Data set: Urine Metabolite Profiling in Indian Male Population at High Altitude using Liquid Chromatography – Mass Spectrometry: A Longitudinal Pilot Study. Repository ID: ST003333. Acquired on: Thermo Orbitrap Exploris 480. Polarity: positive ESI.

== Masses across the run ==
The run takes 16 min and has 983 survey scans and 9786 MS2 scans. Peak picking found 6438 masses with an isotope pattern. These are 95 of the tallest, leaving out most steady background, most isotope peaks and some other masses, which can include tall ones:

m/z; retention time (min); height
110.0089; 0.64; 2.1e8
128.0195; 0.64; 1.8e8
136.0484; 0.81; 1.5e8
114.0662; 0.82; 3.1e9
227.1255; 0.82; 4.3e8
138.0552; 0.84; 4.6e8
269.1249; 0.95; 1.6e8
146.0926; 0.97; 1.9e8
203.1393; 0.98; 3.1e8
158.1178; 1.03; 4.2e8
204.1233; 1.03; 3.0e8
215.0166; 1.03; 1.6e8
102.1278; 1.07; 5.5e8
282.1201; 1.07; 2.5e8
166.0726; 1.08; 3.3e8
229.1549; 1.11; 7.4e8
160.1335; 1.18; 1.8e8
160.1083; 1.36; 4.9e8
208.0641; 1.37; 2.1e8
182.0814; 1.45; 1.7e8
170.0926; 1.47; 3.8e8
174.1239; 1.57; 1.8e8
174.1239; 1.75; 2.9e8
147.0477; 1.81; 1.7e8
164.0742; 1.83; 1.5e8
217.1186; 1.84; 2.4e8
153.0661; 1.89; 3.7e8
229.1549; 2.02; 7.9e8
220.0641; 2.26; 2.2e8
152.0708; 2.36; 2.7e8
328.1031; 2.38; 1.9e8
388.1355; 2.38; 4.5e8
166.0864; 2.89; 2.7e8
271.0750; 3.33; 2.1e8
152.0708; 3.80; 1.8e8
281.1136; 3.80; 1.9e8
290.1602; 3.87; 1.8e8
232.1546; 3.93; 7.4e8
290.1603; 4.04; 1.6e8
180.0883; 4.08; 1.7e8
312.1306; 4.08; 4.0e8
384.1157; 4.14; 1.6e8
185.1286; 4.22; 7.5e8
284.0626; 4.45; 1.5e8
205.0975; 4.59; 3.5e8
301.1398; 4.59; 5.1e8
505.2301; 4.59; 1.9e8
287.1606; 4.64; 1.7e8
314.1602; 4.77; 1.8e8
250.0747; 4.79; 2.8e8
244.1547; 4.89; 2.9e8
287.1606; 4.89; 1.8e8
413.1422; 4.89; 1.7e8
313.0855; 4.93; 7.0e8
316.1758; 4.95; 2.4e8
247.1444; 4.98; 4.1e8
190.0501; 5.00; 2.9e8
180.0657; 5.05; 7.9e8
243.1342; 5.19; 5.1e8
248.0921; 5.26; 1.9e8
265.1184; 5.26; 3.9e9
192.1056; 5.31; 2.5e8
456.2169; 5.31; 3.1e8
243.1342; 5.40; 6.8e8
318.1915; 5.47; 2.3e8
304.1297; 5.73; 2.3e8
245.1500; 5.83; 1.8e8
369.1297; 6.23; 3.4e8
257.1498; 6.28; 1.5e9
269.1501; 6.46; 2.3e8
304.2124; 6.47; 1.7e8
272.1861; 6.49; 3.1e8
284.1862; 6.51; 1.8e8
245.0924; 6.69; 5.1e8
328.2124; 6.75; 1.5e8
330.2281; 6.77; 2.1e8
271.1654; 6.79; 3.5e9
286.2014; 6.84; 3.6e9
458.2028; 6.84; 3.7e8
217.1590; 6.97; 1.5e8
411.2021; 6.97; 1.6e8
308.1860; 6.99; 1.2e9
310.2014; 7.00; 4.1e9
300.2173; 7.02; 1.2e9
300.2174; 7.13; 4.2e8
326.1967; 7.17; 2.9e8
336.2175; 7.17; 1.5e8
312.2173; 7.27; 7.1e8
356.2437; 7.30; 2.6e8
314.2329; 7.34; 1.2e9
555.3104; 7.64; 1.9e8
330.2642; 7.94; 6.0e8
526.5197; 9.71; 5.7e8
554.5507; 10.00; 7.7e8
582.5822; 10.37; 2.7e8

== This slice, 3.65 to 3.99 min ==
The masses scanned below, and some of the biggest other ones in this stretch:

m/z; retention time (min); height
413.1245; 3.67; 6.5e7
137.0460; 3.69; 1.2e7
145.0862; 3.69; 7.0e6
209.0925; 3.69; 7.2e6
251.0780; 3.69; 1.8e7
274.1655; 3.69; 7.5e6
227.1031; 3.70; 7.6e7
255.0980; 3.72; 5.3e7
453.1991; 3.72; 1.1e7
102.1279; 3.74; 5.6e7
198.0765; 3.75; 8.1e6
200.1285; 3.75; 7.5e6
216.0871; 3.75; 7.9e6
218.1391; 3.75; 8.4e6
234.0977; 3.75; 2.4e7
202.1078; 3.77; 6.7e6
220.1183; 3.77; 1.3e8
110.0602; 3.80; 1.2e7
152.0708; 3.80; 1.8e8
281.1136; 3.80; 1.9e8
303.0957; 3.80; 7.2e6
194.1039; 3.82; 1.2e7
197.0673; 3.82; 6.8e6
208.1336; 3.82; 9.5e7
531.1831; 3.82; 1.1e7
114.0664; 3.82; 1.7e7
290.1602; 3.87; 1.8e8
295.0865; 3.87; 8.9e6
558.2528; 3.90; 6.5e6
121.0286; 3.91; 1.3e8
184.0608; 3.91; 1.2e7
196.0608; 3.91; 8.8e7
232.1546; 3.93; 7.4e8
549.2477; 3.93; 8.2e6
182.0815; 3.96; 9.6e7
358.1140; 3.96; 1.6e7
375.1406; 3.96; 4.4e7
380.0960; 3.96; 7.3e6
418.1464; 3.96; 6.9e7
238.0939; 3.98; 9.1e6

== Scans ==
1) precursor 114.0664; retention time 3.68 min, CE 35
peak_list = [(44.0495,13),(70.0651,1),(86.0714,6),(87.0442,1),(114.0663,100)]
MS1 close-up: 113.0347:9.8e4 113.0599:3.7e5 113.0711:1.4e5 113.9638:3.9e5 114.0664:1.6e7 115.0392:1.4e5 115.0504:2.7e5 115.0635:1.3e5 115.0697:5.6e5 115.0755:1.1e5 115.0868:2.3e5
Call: Likely formula C4H7N3O ([M+H]+, ion C4H8N3O+).
Assigned peaks: 44.0495: C2H6N+ | 86.0714: C3H8N3+ | 114.0663: precursor
Chance of each structure for C4H7N3O [M+H]+: Creatinine, Cn1cc(O)nc1N: 18% | something else: 82%

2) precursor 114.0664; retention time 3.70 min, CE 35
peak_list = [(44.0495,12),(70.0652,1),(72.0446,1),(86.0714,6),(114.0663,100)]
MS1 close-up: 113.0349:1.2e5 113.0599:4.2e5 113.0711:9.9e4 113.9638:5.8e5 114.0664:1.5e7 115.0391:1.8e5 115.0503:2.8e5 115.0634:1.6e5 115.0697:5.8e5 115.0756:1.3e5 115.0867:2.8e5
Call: Likely formula C4H7N3O ([M+H]+, ion C4H8N3O+).
Assigned peaks: 44.0495: C2H6N+ | 72.0446: C3H6NO+ | 86.0714: C3H8N3+ | 114.0663: precursor
Chance of each structure for C4H7N3O [M+H]+: Creatinine, Cn1cc(O)nc1N: 36% | something else: 64%

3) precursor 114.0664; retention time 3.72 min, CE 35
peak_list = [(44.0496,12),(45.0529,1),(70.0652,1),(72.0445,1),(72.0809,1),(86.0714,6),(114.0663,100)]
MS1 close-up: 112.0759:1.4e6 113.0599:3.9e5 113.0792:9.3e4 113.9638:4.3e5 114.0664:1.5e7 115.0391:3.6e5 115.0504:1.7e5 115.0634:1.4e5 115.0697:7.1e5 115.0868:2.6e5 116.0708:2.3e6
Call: [M+H]+ of C4H7N3O; a weak lead is Creatinine, CN1CC(=O)NC1=N or something close to it. Likely class: Carboxylic acids and derivatives.
Assigned peaks: 44.0496: C2H6N+ | 72.0445: C3H6NO+ | 86.0714: C3H8N3+ | 114.0663: precursor
Chance of each structure for C4H7N3O [M+H]+: Creatinine, CN1CC(=O)NC1=N: 42% | something else: 58%

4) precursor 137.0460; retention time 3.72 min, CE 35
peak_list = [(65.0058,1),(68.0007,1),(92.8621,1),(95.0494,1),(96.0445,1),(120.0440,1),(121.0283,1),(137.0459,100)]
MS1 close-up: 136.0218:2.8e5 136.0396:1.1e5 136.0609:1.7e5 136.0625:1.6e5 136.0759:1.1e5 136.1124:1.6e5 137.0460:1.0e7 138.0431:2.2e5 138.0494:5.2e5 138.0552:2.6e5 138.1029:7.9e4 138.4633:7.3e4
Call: Ion formula C5H5N4O+; adduct and structure open. This scan alone may not settle the call.

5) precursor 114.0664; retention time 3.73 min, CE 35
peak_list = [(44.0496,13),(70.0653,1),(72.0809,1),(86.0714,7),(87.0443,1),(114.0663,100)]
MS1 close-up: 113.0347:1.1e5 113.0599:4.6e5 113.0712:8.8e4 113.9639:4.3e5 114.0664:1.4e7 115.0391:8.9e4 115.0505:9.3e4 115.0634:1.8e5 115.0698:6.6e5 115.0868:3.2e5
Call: Likely formula C4H7N3O ([M+H]+, ion C4H8N3O+).
Assigned peaks: 44.0496: C2H6N+ | 86.0714: C3H8N3+ | 114.0663: precursor
Chance of each structure for C4H7N3O [M+H]+: Creatinine, Cn1cc(O)nc1N: 13% | something else: 87%

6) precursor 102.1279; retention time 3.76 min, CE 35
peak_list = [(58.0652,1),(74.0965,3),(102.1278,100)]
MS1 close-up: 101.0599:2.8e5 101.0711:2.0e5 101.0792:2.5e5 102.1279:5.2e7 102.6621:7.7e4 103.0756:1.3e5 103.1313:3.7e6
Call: Likely formula C6H15N ([M+H]+, ion C6H16N+). Likely class: Organonitrogen compounds.
Assigned peaks: 58.0652: C3H8N+ | 74.0965: C4H12N+ | 102.1278: precursor
Chance of each structure for C6H15N [M+H]+: Triethylamine, CCN(CC)CC: 45% | something else: 55%

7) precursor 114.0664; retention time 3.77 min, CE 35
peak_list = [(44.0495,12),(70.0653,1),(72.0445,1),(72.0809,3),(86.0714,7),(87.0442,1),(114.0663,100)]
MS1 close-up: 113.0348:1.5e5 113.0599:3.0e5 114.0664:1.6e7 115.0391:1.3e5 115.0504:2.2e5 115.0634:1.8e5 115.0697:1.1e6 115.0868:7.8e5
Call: [M+H]+ of C4H7N3O; a weak lead is Creatinine, CN1CC(=O)NC1=N or something close to it. Likely class: Carboxylic acids and derivatives.
Assigned peaks: 44.0495: C2H6N+ | 72.0445: C3H6NO+ | 86.0714: C3H8N3+ | 114.0663: precursor
Chance of each structure for C4H7N3O [M+H]+: Creatinine, CN1CC(=O)NC1=N: 43% | something else: 57%

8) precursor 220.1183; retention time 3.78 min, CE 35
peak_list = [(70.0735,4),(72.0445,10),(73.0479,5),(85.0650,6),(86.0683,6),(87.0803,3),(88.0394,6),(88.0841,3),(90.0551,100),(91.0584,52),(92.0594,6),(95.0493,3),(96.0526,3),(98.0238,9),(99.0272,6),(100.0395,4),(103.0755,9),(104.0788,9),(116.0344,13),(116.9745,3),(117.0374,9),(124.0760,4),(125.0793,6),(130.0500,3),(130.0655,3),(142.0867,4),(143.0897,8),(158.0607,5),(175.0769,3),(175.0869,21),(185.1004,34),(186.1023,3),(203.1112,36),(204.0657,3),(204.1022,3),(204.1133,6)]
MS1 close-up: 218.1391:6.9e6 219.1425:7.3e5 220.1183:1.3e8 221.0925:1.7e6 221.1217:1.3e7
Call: Likely pantothenic acid, CC(C)(CO)C(O)C(=O)NCCC(=O)O (C9H17NO5, [M+H]+). Some main peaks are unassigned, so the spectrum may be mixed.

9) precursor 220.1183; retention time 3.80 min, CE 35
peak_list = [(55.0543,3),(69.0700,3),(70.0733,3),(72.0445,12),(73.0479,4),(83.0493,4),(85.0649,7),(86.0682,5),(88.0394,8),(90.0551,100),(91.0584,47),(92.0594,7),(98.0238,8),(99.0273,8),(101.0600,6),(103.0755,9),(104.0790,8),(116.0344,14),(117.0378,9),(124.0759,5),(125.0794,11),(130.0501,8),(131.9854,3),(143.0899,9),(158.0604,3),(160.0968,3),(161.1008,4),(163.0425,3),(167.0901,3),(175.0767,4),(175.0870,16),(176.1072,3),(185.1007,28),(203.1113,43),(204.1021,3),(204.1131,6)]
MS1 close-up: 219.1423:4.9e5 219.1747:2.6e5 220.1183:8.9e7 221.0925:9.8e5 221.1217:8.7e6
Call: Likely pantothenic acid, CC(C)(CO)C(O)C(=O)NCCC(=O)O (C9H17NO5, [M+H]+).

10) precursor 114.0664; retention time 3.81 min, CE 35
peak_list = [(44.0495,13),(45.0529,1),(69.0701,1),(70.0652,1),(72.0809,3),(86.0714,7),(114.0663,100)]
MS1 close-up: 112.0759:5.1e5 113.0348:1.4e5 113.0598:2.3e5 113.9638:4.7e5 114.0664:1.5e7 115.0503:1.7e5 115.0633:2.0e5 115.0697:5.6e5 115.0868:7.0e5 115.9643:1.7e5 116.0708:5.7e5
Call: [M+H]+ of C4H7N3O; a weak lead is Creatinine, CN1CC(=O)NC1=N or something close to it. Likely class: Carboxylic acids and derivatives.
Assigned peaks: 44.0495: C2H6N+ | 86.0714: C3H8N3+ | 114.0663: precursor
Chance of each structure for C4H7N3O [M+H]+: Creatinine, CN1CC(=O)NC1=N: 43% | something else: 57%

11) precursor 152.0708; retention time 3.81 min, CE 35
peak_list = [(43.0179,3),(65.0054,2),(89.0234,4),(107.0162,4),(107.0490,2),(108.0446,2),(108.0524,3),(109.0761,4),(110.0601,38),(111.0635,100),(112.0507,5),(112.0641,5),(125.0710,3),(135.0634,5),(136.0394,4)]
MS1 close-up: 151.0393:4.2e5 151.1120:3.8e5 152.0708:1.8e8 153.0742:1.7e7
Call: Ion formula C8H10NO2+; adduct and structure open. Possibly formed in the source. Some main peaks are unassigned, so the spectrum may be mixed.

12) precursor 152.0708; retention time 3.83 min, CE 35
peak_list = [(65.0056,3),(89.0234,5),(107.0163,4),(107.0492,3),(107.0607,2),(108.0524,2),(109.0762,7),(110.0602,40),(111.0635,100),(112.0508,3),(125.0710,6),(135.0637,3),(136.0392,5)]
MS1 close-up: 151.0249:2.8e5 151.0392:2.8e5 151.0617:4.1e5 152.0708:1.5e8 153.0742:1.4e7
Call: Ion formula C8H10NO2+; adduct and structure open. Possibly formed in the source. Some main peaks are unassigned, so the spectrum may be mixed.

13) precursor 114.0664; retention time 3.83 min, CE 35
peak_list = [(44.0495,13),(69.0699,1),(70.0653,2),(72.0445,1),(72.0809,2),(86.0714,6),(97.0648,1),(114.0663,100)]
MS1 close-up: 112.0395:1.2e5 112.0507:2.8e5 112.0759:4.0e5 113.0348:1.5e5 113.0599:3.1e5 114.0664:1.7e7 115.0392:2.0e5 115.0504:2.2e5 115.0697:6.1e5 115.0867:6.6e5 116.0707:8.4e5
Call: [M+H]+ of C4H7N3O; a weak lead is Creatinine, CN1CC(=O)NC1=N or something close to it. Likely class: Carboxylic acids and derivatives.
Assigned peaks: 44.0495: C2H6N+ | 72.0445: C3H6NO+ | 86.0714: C3H8N3+ | 114.0663: precursor
Chance of each structure for C4H7N3O [M+H]+: Creatinine, CN1CC(=O)NC1=N: 42% | something else: 58%

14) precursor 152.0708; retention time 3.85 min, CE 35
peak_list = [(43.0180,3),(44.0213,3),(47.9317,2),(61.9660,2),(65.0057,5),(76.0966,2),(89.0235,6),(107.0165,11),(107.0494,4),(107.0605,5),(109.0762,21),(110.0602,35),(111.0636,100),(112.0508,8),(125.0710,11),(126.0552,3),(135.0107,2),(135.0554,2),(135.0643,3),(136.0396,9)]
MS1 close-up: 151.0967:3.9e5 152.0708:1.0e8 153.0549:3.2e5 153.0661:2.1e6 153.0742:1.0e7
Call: Ion formula C8H10NO2+; adduct and structure open. Possibly formed in the source. Some main peaks are unassigned, so the spectrum may be mixed.

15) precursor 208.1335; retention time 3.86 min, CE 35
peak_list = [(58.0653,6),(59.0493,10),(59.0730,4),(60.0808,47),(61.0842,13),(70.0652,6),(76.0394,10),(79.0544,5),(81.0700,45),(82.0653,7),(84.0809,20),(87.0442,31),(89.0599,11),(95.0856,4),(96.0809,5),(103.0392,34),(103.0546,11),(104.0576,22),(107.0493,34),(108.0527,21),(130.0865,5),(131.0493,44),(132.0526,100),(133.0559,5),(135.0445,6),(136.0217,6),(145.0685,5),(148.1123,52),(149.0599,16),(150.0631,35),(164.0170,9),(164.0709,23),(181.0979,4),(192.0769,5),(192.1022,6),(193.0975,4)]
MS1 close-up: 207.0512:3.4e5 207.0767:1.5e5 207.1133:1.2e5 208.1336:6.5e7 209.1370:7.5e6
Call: Ion formula C12H18NO2+; adduct and structure open.
Assigned peaks: 58.0653: C3H8N+ | 59.0493: C3H7O+ | 60.0808: C3H10N+ | 70.0652: C4H8N+ | 76.0394: C2H6NO2+ | 79.0544: C6H7+ | 81.0700: C6H9+ | 82.0653: C5H8N+ | 84.0809: C5H10N+ | 87.0442: C4H7O2+ | 96.0809: C6H10N+ | 103.0546: C8H7+ | 107.0493: C7H7O+ | 130.0865: C6H12NO2+ | 131.0493: C9H7O+ | 135.0445: C8H7O2+ | 148.1123: C10H14N+ | 149.0599: C9H9O2+ | 164.0709: C9H10NO2+ | 192.1022: C11H14NO2+

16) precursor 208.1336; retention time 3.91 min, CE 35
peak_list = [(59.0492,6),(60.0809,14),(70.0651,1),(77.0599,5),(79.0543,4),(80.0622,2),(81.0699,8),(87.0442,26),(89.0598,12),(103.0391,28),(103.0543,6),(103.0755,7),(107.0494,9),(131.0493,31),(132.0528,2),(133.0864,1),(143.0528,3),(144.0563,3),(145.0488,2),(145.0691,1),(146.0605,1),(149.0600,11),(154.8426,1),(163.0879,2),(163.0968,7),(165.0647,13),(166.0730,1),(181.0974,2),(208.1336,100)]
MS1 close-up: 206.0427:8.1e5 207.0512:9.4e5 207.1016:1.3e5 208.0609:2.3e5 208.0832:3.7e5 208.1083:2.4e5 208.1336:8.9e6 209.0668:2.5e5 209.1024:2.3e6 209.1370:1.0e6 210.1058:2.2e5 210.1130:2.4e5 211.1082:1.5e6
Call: Ion formula C12H18NO2+; adduct and structure open. This scan alone may not settle the call.
Assigned peaks: 59.0492: C3H7O+ | 60.0809: C3H10N+ | 70.0651: C4H8N+ | 77.0599: C3H9O2+ | 79.0543: C6H7+ | 81.0699: C6H9+ | 87.0442: C4H7O2+ | 103.0543: C8H7+ | 103.0755: C5H11O2+ | 107.0494: C7H7O+ | 131.0493: C9H7O+ | 146.0605: C9H8NO+ | 149.0600: C9H9O2+ | 208.1336: precursor

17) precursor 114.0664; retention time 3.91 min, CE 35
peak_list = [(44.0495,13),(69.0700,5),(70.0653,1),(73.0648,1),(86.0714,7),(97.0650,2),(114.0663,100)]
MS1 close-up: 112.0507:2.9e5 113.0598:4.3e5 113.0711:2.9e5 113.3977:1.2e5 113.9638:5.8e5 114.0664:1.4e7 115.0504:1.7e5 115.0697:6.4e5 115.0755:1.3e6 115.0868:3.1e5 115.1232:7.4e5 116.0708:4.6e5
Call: Likely Creatinine, CN1CC(=O)NC1=N (C4H7N3O, [M+H]+).
Assigned peaks: 44.0495: C2H6N+ | 86.0714: C3H8N3+ | 114.0663: precursor
Chance of each structure for C4H7N3O [M+H]+: Creatinine, CN1CC(=O)NC1=N: 79% | something else: 21%

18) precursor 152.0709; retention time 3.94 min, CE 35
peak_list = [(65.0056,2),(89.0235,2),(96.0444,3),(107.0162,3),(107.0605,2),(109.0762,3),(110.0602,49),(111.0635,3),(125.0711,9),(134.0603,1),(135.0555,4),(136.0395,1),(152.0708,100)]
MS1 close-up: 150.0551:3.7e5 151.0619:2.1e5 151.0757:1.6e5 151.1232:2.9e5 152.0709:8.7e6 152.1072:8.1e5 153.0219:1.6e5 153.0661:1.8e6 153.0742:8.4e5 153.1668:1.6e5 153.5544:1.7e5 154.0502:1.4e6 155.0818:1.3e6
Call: Ion formula C8H10NO2+; adduct and structure open. This scan alone may not settle the call.
Assigned peaks: 96.0444: C5H6NO+ | 110.0602: C6H8NO+ | 152.0708: precursor
Chance of each structure for C8H9NO2 [M+H]+: Acetaminophen, CC(=O)Nc1ccc(O)cc1: 9% | N-[(E)-2-(furan-3-yl)ethenyl]acetamide, CC(=O)NC=Cc1ccoc1: 5% | 3-Acetamidophenol, CC(=O)Nc1cccc(O)c1: 5% | something else: 81%

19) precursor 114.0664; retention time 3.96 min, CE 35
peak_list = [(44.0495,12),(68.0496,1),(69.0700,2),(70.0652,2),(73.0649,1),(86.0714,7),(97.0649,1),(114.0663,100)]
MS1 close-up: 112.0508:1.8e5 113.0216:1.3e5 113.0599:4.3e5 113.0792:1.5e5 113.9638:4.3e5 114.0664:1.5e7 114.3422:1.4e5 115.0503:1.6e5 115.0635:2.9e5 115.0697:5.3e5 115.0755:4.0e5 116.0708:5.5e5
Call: [M+H]+ of C4H7N3O; a weak lead is Creatinine, CN1CC(=O)NC1=N or something close to it.
Assigned peaks: 44.0495: C2H6N+ | 86.0714: C3H8N3+ | 114.0663: precursor
Chance of each structure for C4H7N3O [M+H]+: Creatinine, CN1CC(=O)NC1=N: 40% | something else: 60%

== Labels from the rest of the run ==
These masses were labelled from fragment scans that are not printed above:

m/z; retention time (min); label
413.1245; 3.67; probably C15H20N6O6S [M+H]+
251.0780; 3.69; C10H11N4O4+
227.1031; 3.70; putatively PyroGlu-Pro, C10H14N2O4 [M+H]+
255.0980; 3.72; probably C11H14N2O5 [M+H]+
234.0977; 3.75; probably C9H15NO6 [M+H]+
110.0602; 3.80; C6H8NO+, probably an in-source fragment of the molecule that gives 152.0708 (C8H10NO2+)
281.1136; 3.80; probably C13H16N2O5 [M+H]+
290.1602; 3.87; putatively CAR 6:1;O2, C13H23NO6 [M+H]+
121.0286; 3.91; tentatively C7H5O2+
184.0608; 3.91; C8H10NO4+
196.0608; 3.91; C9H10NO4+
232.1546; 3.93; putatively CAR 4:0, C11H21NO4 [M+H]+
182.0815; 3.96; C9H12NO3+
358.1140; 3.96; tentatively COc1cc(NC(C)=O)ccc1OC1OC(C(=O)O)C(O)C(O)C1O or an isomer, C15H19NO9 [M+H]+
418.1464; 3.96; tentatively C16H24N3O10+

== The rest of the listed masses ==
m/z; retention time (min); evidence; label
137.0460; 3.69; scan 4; probably C5H5N4O+
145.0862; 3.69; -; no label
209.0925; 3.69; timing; probably [M+H-H2O]+ of the molecule that gives 227.1031 (putatively PyroGlu-Pro)
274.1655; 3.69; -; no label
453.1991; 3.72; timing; probably [2M+H]+ of the molecule that gives 227.1031 (putatively PyroGlu-Pro)
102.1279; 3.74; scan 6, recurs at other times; probably C6H15N [M+H]+ (perhaps background, or a peak's tail)
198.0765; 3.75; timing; probably [M+H-2H2O]+ of the molecule that gives 234.0977 (C9H15NO6)
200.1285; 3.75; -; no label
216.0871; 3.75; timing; probably [M+H-H2O]+ of the molecule that gives 234.0977 (C9H15NO6)
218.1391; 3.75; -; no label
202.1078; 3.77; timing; probably [M+H-H2O]+ of the molecule that gives 220.1183 (likely pantothenic acid)
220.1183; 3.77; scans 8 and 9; likely pantothenic acid, C9H17NO5 [M+H]+ (the spectrum may be mixed)
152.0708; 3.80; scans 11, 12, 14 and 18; probably C8H10NO2+ (the spectrum may be mixed)
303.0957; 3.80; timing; probably [M+Na]+ of the molecule that gives 281.1136 (C13H16N2O5)
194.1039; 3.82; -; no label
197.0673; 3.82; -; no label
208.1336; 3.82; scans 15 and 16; C12H18NO2+
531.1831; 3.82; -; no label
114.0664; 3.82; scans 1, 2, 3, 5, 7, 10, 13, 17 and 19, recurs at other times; likely Creatinine, C4H7N3O [M+H]+ (perhaps background, or a peak's tail)
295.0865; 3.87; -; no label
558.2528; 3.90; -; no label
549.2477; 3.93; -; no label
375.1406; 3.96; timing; probably [M+NH4]+ of the molecule that gives 358.1140 (tentatively COc1cc(NC(C)=O)ccc1OC1OC(C(=O)O)C(O)C(O)C1O or an isomer)
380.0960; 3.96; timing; probably [M+Na]+ of the molecule that gives 358.1140 (tentatively COc1cc(NC(C)=O)ccc1OC1OC(C(=O)O)C(O)C(O)C1O or an isomer)
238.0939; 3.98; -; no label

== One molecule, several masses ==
- At 3.70 min, 3 masses probably come from one molecule, putatively PyroGlu-Pro (C10H14N2O4): 227.1031 [M+H]+, 209.0925 [M+H-H2O]+ and 453.1991 [2M+H]+.
- At 3.75 min, 3 masses probably come from one molecule, C9H15NO6: 234.0977 [M+H]+, 216.0871 [M+H-H2O]+ and 198.0765 [M+H-2H2O]+.
- At 3.77 min, 2 masses probably come from one molecule, likely pantothenic acid (C9H17NO5): 220.1183 [M+H]+ and 202.1078 [M+H-H2O]+.
- At 3.80 min, 2 masses probably come from one molecule, C13H16N2O5: 281.1136 [M+H]+ and 303.0957 [M+Na]+.
- At 3.96 min, 3 masses probably come from one molecule, tentatively COc1cc(NC(C)=O)ccc1OC1OC(C(=O)O)C(O)C(O)C1O or an isomer (C15H19NO9): 358.1140 [M+H]+, 380.0960 [M+Na]+ and 375.1406 [M+NH4]+.